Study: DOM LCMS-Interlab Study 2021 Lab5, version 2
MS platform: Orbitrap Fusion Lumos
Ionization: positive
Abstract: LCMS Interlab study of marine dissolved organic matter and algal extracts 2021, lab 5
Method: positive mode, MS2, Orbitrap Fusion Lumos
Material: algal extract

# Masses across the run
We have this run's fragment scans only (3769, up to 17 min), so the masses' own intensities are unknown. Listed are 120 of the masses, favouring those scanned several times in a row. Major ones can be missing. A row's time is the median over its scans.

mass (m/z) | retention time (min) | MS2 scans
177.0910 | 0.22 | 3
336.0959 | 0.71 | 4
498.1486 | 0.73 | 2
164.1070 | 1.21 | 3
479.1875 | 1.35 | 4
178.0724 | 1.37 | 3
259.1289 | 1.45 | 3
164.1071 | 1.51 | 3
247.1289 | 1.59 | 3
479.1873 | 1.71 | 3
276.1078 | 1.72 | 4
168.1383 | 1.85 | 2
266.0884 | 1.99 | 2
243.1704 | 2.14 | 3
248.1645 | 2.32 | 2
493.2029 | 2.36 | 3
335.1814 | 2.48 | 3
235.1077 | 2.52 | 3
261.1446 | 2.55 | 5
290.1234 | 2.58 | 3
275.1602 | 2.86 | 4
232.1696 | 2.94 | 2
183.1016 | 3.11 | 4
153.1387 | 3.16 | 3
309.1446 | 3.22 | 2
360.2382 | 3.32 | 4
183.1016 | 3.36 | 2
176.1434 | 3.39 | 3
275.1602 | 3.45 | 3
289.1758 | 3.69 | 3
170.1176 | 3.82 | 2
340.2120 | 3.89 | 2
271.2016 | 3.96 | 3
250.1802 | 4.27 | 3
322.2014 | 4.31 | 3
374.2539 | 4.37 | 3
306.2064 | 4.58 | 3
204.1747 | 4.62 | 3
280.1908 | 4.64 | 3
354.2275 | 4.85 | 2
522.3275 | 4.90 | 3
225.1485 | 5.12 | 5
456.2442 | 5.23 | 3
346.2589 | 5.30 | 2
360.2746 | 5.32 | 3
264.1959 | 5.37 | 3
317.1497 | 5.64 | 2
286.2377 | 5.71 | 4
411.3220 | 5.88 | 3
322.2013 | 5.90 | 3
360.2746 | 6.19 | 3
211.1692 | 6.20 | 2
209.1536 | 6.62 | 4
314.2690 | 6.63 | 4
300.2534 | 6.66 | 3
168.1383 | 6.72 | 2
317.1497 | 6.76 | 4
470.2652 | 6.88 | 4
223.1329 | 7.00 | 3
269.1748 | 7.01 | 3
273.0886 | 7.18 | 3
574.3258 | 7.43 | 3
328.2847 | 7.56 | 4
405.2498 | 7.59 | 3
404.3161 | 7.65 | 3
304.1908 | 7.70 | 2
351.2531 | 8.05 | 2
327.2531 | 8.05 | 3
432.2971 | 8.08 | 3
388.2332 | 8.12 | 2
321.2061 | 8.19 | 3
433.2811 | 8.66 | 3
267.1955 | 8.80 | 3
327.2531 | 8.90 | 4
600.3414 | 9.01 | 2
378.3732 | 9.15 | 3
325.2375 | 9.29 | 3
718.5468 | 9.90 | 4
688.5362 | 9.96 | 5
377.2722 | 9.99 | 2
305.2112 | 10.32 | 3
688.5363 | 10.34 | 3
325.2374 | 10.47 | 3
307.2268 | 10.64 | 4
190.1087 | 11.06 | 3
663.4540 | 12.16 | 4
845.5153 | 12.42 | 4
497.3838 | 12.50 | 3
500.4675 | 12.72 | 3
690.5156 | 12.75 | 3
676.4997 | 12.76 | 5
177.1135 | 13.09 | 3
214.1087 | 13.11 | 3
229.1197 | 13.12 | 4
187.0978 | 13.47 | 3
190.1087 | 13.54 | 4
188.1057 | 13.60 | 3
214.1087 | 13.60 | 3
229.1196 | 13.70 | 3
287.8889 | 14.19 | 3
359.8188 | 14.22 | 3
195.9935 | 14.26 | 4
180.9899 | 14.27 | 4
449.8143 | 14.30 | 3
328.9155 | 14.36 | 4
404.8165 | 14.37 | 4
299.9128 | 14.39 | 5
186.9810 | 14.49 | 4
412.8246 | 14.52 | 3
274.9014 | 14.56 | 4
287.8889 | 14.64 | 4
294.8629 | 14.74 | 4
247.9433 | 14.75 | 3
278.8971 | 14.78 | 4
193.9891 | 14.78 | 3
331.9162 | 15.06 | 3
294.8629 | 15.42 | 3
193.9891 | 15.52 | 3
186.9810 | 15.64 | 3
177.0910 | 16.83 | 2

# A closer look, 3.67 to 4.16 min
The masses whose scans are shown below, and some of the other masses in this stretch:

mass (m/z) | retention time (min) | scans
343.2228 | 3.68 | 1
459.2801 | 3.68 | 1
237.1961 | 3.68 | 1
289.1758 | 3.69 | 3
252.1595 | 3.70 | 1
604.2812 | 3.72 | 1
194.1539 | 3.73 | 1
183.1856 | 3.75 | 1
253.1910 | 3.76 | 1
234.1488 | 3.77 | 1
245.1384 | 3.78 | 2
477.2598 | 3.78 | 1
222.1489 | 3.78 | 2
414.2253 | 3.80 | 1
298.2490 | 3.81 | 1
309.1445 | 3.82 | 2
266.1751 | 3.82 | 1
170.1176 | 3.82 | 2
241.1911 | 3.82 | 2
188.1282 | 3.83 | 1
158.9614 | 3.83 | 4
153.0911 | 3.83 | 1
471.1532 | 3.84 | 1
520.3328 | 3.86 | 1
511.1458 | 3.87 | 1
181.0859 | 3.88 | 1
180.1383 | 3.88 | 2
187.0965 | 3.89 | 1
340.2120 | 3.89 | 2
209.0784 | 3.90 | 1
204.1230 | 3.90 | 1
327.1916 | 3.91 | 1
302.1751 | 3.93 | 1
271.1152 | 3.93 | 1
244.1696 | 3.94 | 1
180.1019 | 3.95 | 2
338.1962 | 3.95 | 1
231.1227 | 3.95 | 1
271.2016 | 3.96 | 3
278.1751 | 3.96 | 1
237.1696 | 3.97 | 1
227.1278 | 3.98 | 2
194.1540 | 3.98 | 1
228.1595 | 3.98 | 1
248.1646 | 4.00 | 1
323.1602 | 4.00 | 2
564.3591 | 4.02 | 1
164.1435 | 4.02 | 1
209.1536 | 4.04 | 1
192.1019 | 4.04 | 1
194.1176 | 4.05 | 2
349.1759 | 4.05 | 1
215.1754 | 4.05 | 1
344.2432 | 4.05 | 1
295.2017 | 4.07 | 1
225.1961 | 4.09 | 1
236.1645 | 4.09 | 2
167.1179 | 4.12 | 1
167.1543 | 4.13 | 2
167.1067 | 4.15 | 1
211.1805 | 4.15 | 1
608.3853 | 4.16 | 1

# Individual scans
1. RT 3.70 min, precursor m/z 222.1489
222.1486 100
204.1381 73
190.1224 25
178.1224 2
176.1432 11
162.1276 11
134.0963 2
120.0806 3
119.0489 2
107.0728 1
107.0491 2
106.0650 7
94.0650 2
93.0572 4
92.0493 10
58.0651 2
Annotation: The ion is C13H20NO2+. Confidence 1.00.
Peaks: 222.1486 = precursor; 204.1381 = C13H18NO+ (loss of H2O); 190.1224 = C12H16NO+ (loss of CH4O); 176.1432 = C12H18N+ (loss of CH2O2); 162.1276 = C11H16N+ (loss of C2H4O2); 120.0806 = C8H10N+; 106.0650 = C7H8N+; 92.0493 = C6H6N+

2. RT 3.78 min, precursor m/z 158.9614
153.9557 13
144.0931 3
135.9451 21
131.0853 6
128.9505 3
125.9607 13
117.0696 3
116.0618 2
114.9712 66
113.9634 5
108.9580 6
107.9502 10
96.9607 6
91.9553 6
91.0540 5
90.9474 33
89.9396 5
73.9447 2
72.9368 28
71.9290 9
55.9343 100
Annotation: Reads as salt cluster ion. Confidence 0.80.

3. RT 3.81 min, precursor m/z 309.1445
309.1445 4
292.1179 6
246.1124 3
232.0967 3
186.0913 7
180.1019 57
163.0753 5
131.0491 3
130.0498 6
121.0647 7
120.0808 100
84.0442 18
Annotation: C15H21N2O5+; most likely C15H20N2O5 as [M+H]+. No structure assigned. Confidence 1.00. Likely class: Carboxylic acids and derivatives.
Structure candidates for C15H20N2O5 [M+H]+, most likely first: COC(=O)C(Cc1ccccc1)NC(=O)CCC(N)C(=O)O (in silico) (0.23); not listed (0.77)
Peaks: 309.1445 = precursor; 292.1179 = C15H18NO5+ (loss of NH3); 186.0913 = C12H12NO+; 180.1019 = C10H14NO2+; 163.0753 = C10H11O2+; 130.0498 = C5H8NO3+; 121.0647 = C8H9O+; 120.0808 = C8H10N+; 84.0442 = C4H6NO+

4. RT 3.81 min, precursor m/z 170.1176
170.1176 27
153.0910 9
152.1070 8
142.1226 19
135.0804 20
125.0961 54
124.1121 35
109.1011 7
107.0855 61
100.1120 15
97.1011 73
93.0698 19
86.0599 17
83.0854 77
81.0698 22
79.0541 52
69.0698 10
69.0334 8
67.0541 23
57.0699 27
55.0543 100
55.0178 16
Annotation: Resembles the [M+H-H2O]+ spectrum of Azelaic acid (O=C(O)CCCCCCCC(=O)O, m/z 171.1016); the precursor differs by +HN -O. (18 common, 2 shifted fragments) Ion formula C9H16NO2+. Reads as O replaced by NH (such as acid to amide). The formula is firmer than the structure.
Peaks: 170.1176 = precursor; 135.0804 = C9H11O+ (loss of H2O + NH3); 125.0961 = C8H13O+ (loss of CH3NO); 124.1121 = C8H14N+ (loss of CH2O2); 107.0855 = C8H11+ (loss of CH5NO2); 100.1120 = C6H14N+ (loss of C3H2O2); 97.1011 = C7H13+ (loss of C2H3NO2); 93.0698 = C7H9+ (loss of C2H7NO2); 86.0599 = C4H8NO+ (loss of C5H8O); 83.0854 = C6H11+ (loss of C3H5NO2); 81.0698 = C6H9+ (loss of C3H7NO2); 79.0541 = C6H7+ (loss of C3H9NO2); 69.0698 = C5H9+; 69.0334 = C4H5O+; 67.0541 = C5H7+; 55.0543 = C4H7+; 55.0178 = C3H3O+

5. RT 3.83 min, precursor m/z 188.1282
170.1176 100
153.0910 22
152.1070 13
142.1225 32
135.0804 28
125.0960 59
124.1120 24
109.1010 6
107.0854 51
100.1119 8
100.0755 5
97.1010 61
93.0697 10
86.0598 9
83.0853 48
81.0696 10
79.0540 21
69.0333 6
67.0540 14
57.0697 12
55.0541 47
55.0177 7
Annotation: [M+H]+ of C9H17NO3; best candidate, uncertain: 9-amino-9-oxononanoic acid, NC(=O)CCCCCCCC(=O)O. Confidence 0.51. Likely class: Fatty Acyls.
Structure candidates for C9H17NO3 [M+H]+, most likely first: 9-amino-9-oxononanoic acid, NC(=O)CCCCCCCC(=O)O (0.51); 8-amino-7-oxononanoic acid, CC(N)C(=O)CCCCCC(=O)O (0.07); 8-amino-2-methyl-8-oxooctanoic acid, CC(CCCCCC(N)=O)C(=O)O (0.05); not listed (0.37)
Peaks: 170.1176 = C9H16NO2+ (loss of H2O); 153.0910 = C9H13O2+ (loss of H2O + NH3); 152.1070 = C9H14NO+ (loss of 2 H2O); 142.1225 = C8H16NO+ (loss of CH2O2); 135.0804 = C9H11O+ (loss of 2 H2O + NH3); 125.0960 = C8H13O+ (loss of CH5NO2); 124.1120 = C8H14N+ (loss of CH2O2 + H2O); 109.1010 = C8H13+ (loss of CH5NO3); 107.0854 = C8H11+; 100.1119 = C6H14N+ (loss of C3H4O3); 100.0755 = C5H10NO+ (loss of C4H8O2); 97.1010 = C7H13+ (loss of C2H5NO3); 93.0697 = C7H9+; 86.0598 = C4H8NO+; 83.0853 = C6H11+; 81.0696 = C6H9+; 79.0540 = C6H7+; 69.0333 = C4H5O+; 67.0540 = C5H7+; 57.0697 = C4H9+; 55.0541 = C4H7+; 55.0177 = C3H3O+

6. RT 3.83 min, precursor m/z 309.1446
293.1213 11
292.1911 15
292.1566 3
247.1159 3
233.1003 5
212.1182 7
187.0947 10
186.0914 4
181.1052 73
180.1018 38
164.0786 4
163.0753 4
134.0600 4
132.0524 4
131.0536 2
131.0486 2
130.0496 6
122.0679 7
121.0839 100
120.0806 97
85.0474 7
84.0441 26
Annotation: C15H21N2O5+; most likely C15H20N2O5 as [M+H]+. No structure assigned. Much of the strong signal is not assigned to this ion.

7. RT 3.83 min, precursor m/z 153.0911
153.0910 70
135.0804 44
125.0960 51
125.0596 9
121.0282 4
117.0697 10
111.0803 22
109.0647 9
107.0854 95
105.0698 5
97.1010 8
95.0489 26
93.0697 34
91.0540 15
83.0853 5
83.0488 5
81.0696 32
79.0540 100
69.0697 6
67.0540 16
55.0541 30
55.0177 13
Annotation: The ion is C9H13O2+. May be an in-source fragment. Confidence 1.00.
Peaks: 153.0910 = precursor; 135.0804 = C9H11O+ (loss of H2O); 125.0960 = C8H13O+ (loss of CO); 125.0596 = C7H9O2+ (loss of C2H4); 117.0697 = C9H9+ (loss of 2 H2O); 111.0803 = C7H11O+ (loss of C2H2O); 109.0647 = C7H9O+ (loss of C2H4O); 107.0854 = C8H11+ (loss of CH2O2); 105.0698 = C8H9+ (loss of CH4O2); 97.1010 = C7H13+ (loss of C2O2); 95.0489 = C6H7O+ (loss of C3H6O); 93.0697 = C7H9+ (loss of C2H4O2); 91.0540 = C7H7+ (loss of C2H6O2); 83.0853 = C6H11+ (loss of C3H2O2); 83.0488 = C5H7O+ (loss of C4H6O); 81.0696 = C6H9+ (loss of C3H4O2); 79.0540 = C6H7+ (loss of C3H6O2); 69.0697 = C5H9+ (loss of C4H4O2); 67.0540 = C5H7+ (loss of C4H6O2); 55.0541 = C4H7+ (loss of C5H6O2); 55.0177 = C3H3O+ (loss of C6H10O)

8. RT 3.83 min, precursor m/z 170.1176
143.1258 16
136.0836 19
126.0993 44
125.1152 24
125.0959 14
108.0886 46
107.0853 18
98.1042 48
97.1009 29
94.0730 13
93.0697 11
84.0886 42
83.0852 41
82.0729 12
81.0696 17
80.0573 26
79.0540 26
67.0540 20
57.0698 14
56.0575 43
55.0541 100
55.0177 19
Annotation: Comes out with scan 5, and together they fit one molecule, C9H17NO3, as [M+H]+ there and [M+H-H2O]+ here. The ion is then C9H16NO2+.

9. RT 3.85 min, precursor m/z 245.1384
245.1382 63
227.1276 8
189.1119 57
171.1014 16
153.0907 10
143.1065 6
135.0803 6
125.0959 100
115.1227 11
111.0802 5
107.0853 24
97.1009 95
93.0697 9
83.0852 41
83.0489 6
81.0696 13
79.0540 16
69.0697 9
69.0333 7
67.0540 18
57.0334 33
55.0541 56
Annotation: The ion is C12H21O5+. Confidence 1.00.
Peaks: 245.1382 = precursor; 227.1276 = C12H19O4+ (loss of H2O); 189.1119 = C9H17O4+ (loss of C3H4O); 171.1014 = C9H15O3+ (loss of C3H6O2); 153.0907 = C9H13O2+ (loss of C3H8O3); 143.1065 = C8H15O2+; 135.0803 = C9H11O+; 125.0959 = C8H13O+; 111.0802 = C7H11O+; 107.0853 = C8H11+; 97.1009 = C7H13+; 93.0697 = C7H9+; 83.0852 = C6H11+; 83.0489 = C5H7O+; 81.0696 = C6H9+; 79.0540 = C6H7+; 69.0697 = C5H9+; 69.0333 = C4H5O+; 67.0540 = C5H7+; 57.0334 = C3H5O+; 55.0541 = C4H7+

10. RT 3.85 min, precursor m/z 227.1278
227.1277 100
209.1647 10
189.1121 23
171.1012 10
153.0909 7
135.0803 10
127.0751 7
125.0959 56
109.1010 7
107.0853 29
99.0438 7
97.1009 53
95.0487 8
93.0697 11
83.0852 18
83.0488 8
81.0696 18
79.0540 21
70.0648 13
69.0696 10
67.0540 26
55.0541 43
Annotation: Losses from the precursor: C6H10O4 to 81.0696. Low-mass fragments fit 171.1012 C9H15O3+, 153.0909 C9H13O2+, 135.0803 C9H11O+, 127.0751 C7H11O2+, 125.0959 C8H13O+, 109.1010 C8H13+, 107.0853 C8H11+, 99.0438 C5H7O2+, 97.1009 C7H13+, 95.0487 C6H7O+, 93.0697 C7H9+, 83.0852 C6H11+, 83.0488 C5H7O+, 81.0696 C6H9+, 79.0540 C6H7+, 70.0648 C4H8N+, 69.0696 C5H9+, 67.0540 C5H7+, 55.0541 C4H7+. Possible markers: 70.0648 (proline immonium). Formula: undetermined. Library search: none.

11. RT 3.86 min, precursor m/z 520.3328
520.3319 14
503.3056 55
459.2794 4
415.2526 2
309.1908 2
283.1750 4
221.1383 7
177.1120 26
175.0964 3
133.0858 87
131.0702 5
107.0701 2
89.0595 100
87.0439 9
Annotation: Level 3: C22H46O12 | [M+NH4]+ | undecaethylene glycol or isomer | OCCOCCOCCOCCOCCOCCOCCOCCOCCOCCOCCO. Belongs to Organic oxygen compounds / Organooxygen compounds.
Peaks: 520.3319 = precursor; 503.3056 = C22H47O12+ (loss of NH3); 221.1383 = C10H21O5+; 177.1120 = C8H17O4+; 175.0964 = C8H15O4+; 133.0858 = C6H13O3+; 131.0702 = C6H11O3+; 89.0595 = C4H9O2+; 87.0439 = C4H7O2+

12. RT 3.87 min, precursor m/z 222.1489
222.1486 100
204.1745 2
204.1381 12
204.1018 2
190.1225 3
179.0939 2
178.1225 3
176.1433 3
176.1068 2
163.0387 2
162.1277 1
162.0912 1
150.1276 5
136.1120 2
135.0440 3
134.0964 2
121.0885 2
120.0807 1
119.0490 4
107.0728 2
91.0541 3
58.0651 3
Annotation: Tentative composition C13H20NO2+. Confidence 0.88.
Peaks: 222.1486 = precursor; 204.1381 = C13H18NO+ (loss of H2O); 190.1225 = C12H16NO+ (loss of CH4O); 179.0939 = C10H13NO2+•; 178.1225 = C11H16NO+ (loss of C2H4O); 176.1433 = C12H18N+ (loss of CH2O2); 176.1068 = C11H14NO+ (loss of C2H6O); 162.1277 = C11H16N+ (loss of C2H4O2); 162.0912 = C10H12NO+ (loss of C3H8O); 150.1276 = C10H16N+ (loss of C3H4O2); 136.1120 = C9H14N+ (loss of C4H6O2); 135.0440 = C8H7O2+ (loss of C5H13N); 134.0964 = C9H12N+ (loss of C4H8O2); 121.0885 = C8H11N+•; 120.0807 = C8H10N+; 119.0490 = C8H7O+; 107.0728 = C7H9N+•; 91.0541 = C7H7+; 58.0651 = C3H8N+

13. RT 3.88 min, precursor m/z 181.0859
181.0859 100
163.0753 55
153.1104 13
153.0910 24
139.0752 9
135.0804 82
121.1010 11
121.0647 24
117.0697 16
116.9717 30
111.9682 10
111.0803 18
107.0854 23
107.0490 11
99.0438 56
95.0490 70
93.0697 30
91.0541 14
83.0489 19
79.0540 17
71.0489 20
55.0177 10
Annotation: The ion is C10H13O3+. Confidence 1.00.
Peaks: 181.0859 = precursor; 163.0753 = C10H11O2+ (loss of H2O); 153.0910 = C9H13O2+ (loss of CO); 139.0752 = C8H11O2+ (loss of C2H2O); 135.0804 = C9H11O+ (loss of CH2O2); 121.0647 = C8H9O+ (loss of C2H4O2); 117.0697 = C9H9+ (loss of CH2O2 + H2O); 111.0803 = C7H11O+ (loss of C3H2O2); 107.0854 = C8H11+ (loss of C2H2O3); 107.0490 = C7H7O+ (loss of C3H6O2); 99.0438 = C5H7O2+ (loss of C5H6O); 95.0490 = C6H7O+ (loss of C4H6O2); 93.0697 = C7H9+ (loss of C3H4O3); 91.0541 = C7H7+ (loss of C3H6O3); 83.0489 = C5H7O+ (loss of C5H6O2); 79.0540 = C6H7+; 71.0489 = C4H7O+; 55.0177 = C3H3O+

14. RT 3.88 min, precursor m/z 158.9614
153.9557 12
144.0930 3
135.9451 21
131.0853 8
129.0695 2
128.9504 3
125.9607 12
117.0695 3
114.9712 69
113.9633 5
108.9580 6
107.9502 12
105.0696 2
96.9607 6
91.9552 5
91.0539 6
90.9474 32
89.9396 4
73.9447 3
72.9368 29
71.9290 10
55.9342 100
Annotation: Reads as salt cluster ion. Confidence 0.80.

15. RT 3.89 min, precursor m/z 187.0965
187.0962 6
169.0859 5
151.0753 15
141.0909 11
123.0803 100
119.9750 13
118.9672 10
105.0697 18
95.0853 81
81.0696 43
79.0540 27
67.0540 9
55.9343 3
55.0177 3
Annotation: The ion is C9H15O4+. Confidence 1.00.
Peaks: 187.0962 = precursor; 169.0859 = C9H13O3+ (loss of H2O); 151.0753 = C9H11O2+ (loss of 2 H2O); 141.0909 = C8H13O2+ (loss of CH2O2); 123.0803 = C8H11O+ (loss of CH2O2 + H2O); 105.0697 = C8H9+; 95.0853 = C7H11+ (loss of C2H4O4); 81.0696 = C6H9+; 79.0540 = C6H7+; 67.0540 = C5H7+

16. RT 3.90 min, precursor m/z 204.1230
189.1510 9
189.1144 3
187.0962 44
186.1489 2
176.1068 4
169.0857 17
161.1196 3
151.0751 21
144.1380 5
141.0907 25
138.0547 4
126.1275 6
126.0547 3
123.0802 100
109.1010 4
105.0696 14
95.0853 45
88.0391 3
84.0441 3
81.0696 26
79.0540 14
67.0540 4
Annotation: The ion is C9H18NO4+. Confidence 1.00.
Peaks: 187.0962 = C9H15O4+ (loss of NH3); 169.0857 = C9H13O3+ (loss of H2O + NH3); 151.0751 = C9H11O2+ (loss of 2 H2O + NH3); 141.0907 = C8H13O2+ (loss of CH5NO2); 123.0802 = C8H11O+; 105.0696 = C8H9+; 95.0853 = C7H11+; 81.0696 = C6H9+; 79.0540 = C6H7+

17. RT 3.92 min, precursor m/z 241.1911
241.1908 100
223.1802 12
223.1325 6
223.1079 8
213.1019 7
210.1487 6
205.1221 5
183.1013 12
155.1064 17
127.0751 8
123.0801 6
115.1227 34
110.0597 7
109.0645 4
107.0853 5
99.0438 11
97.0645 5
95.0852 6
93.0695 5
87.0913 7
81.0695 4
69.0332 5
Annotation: Tentative composition C13H25N2O2+. Confidence 0.79.
Peaks: 241.1908 = precursor; 223.1802 = C13H23N2O+ (loss of H2O); 210.1487 = C12H20NO2+ (loss of CH5N); 155.1064 = C9H15O2+ (loss of C4H10N2); 127.0751 = C7H11O2+; 123.0801 = C8H11O+; 115.1227 = C6H15N2+; 110.0597 = C6H8NO+; 109.0645 = C7H9O+; 107.0853 = C8H11+; 99.0438 = C5H7O2+; 97.0645 = C6H9O+; 95.0852 = C7H11+; 93.0695 = C7H9+; 87.0913 = C4H11N2+; 81.0695 = C6H9+; 69.0332 = C4H5O+

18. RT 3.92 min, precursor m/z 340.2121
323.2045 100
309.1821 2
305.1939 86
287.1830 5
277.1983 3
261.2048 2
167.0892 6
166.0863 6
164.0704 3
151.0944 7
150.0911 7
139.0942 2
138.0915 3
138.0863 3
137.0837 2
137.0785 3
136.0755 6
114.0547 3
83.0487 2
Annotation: The ion is C18H30NO5+. A better scan would help confirm this. Much of the strong signal is not assigned to this ion.

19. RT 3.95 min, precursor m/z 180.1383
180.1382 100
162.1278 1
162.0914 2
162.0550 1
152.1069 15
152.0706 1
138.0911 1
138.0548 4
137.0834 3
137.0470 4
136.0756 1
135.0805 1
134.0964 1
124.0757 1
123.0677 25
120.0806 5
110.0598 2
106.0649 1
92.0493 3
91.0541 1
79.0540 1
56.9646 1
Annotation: The ion is C11H18NO+. Confidence 1.00. Likely class: Pyridines and derivatives.
Peaks: 180.1382 = precursor; 152.1069 = C9H14NO+ (loss of C2H4); 137.0834 = C8H11NO+•; 136.0756 = C8H10NO+ (loss of C3H8); 134.0964 = C9H12N+ (loss of C2H6O); 123.0677 = C7H9NO+•; 120.0806 = C8H10N+ (loss of C3H8O); 110.0598 = C6H8NO+ (loss of C5H10); 92.0493 = C6H6N+ (loss of C5H12O); 79.0540 = C6H7+

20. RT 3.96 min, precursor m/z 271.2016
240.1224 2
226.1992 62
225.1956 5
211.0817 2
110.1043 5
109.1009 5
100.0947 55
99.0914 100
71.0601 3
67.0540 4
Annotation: Tentative composition C14H27N2O3+. Much of the strong signal is not assigned to this ion.

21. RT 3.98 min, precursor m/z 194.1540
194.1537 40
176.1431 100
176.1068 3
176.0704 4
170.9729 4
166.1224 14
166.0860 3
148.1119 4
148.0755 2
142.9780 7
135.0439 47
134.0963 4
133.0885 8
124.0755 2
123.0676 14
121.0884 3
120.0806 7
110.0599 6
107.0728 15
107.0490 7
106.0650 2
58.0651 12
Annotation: C12H20NO+; most likely C12H19NO as [M+H]+. No structure assigned. Confidence 0.97. Likely class: Pyridines and derivatives.
Peaks: 194.1537 = precursor; 176.1431 = C12H18N+ (loss of H2O); 166.1224 = C10H16NO+ (loss of C2H4); 123.0676 = C7H9NO+•; 120.0806 = C8H10N+ (loss of C4H10O); 110.0599 = C6H8NO+ (loss of C6H12); 107.0728 = C7H9N+•; 107.0490 = C7H7O+ (loss of C5H13N); 58.0651 = C3H8N+

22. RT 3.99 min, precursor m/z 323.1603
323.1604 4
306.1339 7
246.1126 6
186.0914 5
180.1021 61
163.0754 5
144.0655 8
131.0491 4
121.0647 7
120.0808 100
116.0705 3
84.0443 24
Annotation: C16H23N2O5+; most likely C16H22N2O5 as [M+H]+. No structure assigned. Confidence 1.00. Likely class: Carboxylic acids and derivatives.
Structure candidates for C16H22N2O5 [M+H]+, most likely first: COC(=O)C(N)CCC(=O)NC(Cc1ccccc1)C(=O)OC (in silico) (0.19); not listed (0.81)
Peaks: 323.1604 = precursor; 306.1339 = C16H20NO5+ (loss of NH3); 246.1126 = C14H16NO3+ (loss of C2H7NO2); 186.0914 = C12H12NO+; 180.1021 = C10H14NO2+; 163.0754 = C10H11O2+; 144.0655 = C6H10NO3+; 121.0647 = C8H9O+; 120.0808 = C8H10N+; 84.0443 = C4H6NO+

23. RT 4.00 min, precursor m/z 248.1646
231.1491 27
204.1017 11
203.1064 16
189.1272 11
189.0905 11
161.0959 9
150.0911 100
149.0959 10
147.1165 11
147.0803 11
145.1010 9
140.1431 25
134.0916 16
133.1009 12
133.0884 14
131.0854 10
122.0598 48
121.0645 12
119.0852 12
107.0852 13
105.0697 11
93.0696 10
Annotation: The ion is C15H22NO2+. Confidence 0.95.
Peaks: 204.1017 = C12H14NO2+ (loss of C3H8); 203.1064 = C13H15O2+ (loss of C2H7N); 189.1272 = C13H17O+ (loss of C2H5NO); 189.0905 = C12H13O2+ (loss of C3H9N); 161.0959 = C11H13O+ (loss of C4H9NO); 150.0911 = C9H12NO+ (loss of C6H10O); 149.0959 = C10H13O+ (loss of C5H9NO); 147.1165 = C11H15+; 147.0803 = C10H11O+; 145.1010 = C11H13+; 140.1431 = C9H18N+; 133.1009 = C10H13+; 131.0854 = C10H11+; 122.0598 = C7H8NO+; 121.0645 = C8H9O+; 119.0852 = C9H11+; 107.0852 = C8H11+; 105.0697 = C8H9+; 93.0696 = C7H9+

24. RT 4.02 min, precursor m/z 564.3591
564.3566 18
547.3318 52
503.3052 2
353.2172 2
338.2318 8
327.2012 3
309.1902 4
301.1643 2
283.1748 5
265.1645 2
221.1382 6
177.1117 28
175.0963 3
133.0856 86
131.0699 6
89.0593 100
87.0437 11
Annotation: Formula C24H50O13, ion [M+NH4]+. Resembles dodecaethylene glycol (OCCOCCOCCOCCOCCOCCOCCOCCOCCOCCOCCOCCO) but not peak for peak; possibly an isomer.
Peaks: 564.3566 = precursor; 547.3318 = C24H51O13+ (loss of NH3); 503.3052 = C22H47O12+ (loss of C2H7NO); 309.1902 = C14H29O7+; 265.1645 = C12H25O6+; 221.1382 = C10H21O5+; 177.1117 = C8H17O4+; 175.0963 = C8H15O4+; 133.0856 = C6H13O3+; 131.0699 = C6H11O3+; 89.0593 = C4H9O2+; 87.0437 = C4H7O2+

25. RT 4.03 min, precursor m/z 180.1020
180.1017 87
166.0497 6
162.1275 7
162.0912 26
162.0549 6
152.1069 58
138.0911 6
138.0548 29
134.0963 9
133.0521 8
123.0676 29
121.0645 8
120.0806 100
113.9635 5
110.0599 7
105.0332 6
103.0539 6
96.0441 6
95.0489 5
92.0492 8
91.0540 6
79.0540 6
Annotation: The ion is C10H14NO2+. Confidence 1.00.
Peaks: 180.1017 = precursor; 162.0912 = C10H12NO+ (loss of H2O); 152.1069 = C9H14NO+ (loss of CO); 138.0911 = C8H12NO+ (loss of C2H2O); 138.0548 = C7H8NO2+ (loss of C3H6); 134.0963 = C9H12N+ (loss of CH2O2); 123.0676 = C7H9NO+•; 121.0645 = C8H9O+ (loss of C2H5NO); 120.0806 = C8H10N+ (loss of C2H4O2); 110.0599 = C6H8NO+ (loss of C4H6O); 105.0332 = C7H5O+ (loss of C3H9NO); 103.0539 = C8H7+ (loss of C2H7NO2); 96.0441 = C5H6NO+ (loss of C5H8O); 95.0489 = C6H7O+ (loss of C4H7NO); 92.0492 = C6H6N+ (loss of C4H8O2); 91.0540 = C7H7+ (loss of C3H7NO2); 79.0540 = C6H7+

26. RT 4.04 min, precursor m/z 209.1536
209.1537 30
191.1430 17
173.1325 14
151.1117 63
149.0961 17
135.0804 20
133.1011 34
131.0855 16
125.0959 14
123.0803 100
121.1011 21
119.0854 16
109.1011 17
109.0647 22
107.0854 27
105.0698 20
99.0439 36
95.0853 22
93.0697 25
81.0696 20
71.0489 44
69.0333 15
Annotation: The ion is C13H21O2+. Confidence 1.00.
Peaks: 209.1537 = precursor; 191.1430 = C13H19O+ (loss of H2O); 173.1325 = C13H17+ (loss of 2 H2O); 151.1117 = C10H15O+ (loss of C3H6O); 149.0961 = C10H13O+ (loss of C3H8O); 135.0804 = C9H11O+ (loss of C4H10O); 133.1011 = C10H13+ (loss of C3H8O2); 131.0855 = C10H11+; 125.0959 = C8H13O+ (loss of C5H8O); 123.0803 = C8H11O+ (loss of C5H10O); 121.1011 = C9H13+ (loss of C4H8O2); 119.0854 = C9H11+ (loss of C4H10O2); 109.1011 = C8H13+; 109.0647 = C7H9O+; 107.0854 = C8H11+; 105.0698 = C8H9+; 99.0439 = C5H7O2+; 95.0853 = C7H11+; 93.0697 = C7H9+; 81.0696 = C6H9+; 71.0489 = C4H7O+; 69.0333 = C4H5O+

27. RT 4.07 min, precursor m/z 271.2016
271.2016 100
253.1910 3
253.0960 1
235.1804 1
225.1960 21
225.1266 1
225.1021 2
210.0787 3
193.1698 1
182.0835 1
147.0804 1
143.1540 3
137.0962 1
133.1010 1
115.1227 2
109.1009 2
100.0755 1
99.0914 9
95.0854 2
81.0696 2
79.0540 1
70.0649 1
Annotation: C14H27N2O3+; most likely C14H26N2O3 as [M+H]+. No structure assigned. Confidence 0.77.
Peaks: 271.2016 = precursor; 253.1910 = C14H25N2O2+ (loss of H2O); 235.1804 = C14H23N2O+ (loss of 2 H2O); 225.1960 = C13H25N2O+ (loss of CH2O2); 193.1698 = C12H21N2+ (loss of C2H6O3); 147.0804 = C10H11O+; 143.1540 = C8H19N2+; 137.0962 = C9H13O+; 133.1010 = C10H13+; 115.1227 = C6H15N2+; 109.1009 = C8H13+; 100.0755 = C5H10NO+; 99.0914 = C5H11N2+; 95.0854 = C7H11+; 81.0696 = C6H9+; 79.0540 = C6H7+; 70.0649 = C4H8N+

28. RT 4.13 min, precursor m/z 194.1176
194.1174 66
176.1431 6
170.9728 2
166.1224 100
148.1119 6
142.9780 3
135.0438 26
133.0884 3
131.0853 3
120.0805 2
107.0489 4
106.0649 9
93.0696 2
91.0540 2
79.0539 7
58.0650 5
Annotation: C11H16NO2+; most likely C11H15NO2 as [M+H]+. No structure assigned. Confidence 0.97. Likely class: Pyridines and derivatives.
Peaks: 194.1174 = precursor; 166.1224 = C10H16NO+ (loss of CO); 148.1119 = C10H14N+ (loss of CH2O2); 135.0438 = C8H7O2+ (loss of C3H9N); 106.0649 = C7H8N+ (loss of C4H8O2); 79.0539 = C6H7+; 58.0650 = C3H8N+

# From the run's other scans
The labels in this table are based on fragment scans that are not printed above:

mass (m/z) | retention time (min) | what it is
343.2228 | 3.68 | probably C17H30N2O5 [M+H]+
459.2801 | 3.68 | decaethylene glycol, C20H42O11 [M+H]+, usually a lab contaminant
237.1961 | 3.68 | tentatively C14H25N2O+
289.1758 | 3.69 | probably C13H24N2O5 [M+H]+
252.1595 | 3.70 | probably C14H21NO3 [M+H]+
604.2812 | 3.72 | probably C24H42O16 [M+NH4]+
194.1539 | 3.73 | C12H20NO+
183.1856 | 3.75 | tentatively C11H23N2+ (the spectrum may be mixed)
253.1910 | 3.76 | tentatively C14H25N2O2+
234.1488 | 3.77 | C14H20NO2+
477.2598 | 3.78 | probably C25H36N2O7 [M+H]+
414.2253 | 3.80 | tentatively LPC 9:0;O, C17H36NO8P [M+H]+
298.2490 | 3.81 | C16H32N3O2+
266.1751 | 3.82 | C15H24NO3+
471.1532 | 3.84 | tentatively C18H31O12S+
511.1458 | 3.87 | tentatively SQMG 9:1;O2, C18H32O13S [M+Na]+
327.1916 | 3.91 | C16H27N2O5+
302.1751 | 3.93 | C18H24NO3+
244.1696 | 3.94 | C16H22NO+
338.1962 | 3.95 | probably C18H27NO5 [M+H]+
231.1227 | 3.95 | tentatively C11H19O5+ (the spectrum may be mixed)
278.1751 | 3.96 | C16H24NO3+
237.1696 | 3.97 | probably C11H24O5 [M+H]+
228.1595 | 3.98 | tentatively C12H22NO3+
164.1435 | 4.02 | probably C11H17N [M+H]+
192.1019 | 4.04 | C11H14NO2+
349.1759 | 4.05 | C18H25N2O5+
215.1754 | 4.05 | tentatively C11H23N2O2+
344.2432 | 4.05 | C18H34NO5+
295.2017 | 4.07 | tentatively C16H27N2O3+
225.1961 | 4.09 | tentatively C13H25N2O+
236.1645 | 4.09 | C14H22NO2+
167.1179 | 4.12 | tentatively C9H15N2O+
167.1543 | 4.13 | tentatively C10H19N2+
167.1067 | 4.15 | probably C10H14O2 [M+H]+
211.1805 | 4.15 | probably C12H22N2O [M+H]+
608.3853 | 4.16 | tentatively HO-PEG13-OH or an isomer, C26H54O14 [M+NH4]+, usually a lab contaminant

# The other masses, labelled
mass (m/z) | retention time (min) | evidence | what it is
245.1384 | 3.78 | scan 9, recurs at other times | C12H21O5+ (perhaps background, or a peak's tail)
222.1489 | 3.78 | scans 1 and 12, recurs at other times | C13H20NO2+ (perhaps background, or a peak's tail)
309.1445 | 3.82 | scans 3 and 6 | probably C15H20N2O5 [M+H]+
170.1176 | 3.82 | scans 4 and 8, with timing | probably [M+H-H2O]+ of the molecule that gives 188.1282 (tentatively 9-amino-9-oxononanoic acid)
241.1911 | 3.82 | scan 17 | tentatively C13H25N2O2+
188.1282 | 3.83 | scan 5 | tentatively 9-amino-9-oxononanoic acid, C9H17NO3 [M+H]+
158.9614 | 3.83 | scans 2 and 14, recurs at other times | probably a salt cluster ion (perhaps background, or a peak's tail)
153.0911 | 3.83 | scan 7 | C9H13O2+
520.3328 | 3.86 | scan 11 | tentatively undecaethylene glycol or an isomer, C22H46O12 [M+NH4]+, usually a lab contaminant
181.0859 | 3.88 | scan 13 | C10H13O3+
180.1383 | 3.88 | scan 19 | C11H18NO+
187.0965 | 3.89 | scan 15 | C9H15O4+
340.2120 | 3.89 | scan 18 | probably C18H30NO5+ (the spectrum may be mixed)
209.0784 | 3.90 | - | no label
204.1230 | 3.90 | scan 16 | C9H18NO4+
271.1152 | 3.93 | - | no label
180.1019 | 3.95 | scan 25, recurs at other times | C10H14NO2+ (perhaps background, or a peak's tail)
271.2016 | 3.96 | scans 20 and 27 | probably C14H26N2O3 [M+H]+
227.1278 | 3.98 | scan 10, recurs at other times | no label (perhaps background, or a peak's tail)
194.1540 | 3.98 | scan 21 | probably C12H19NO [M+H]+
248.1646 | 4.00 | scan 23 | C15H22NO2+
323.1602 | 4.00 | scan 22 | probably C16H22N2O5 [M+H]+
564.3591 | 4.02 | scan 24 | tentatively dodecaethylene glycol or an isomer, C24H50O13 [M+NH4]+, usually a lab contaminant
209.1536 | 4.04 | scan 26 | C13H21O2+
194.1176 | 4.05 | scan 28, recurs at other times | probably C11H15NO2 [M+H]+ (perhaps background, or a peak's tail)

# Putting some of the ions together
- At 3.83 min, 2 masses probably come from one molecule, tentatively 9-amino-9-oxononanoic acid (C9H17NO3): 188.1282 [M+H]+ and 170.1176 [M+H-H2O]+.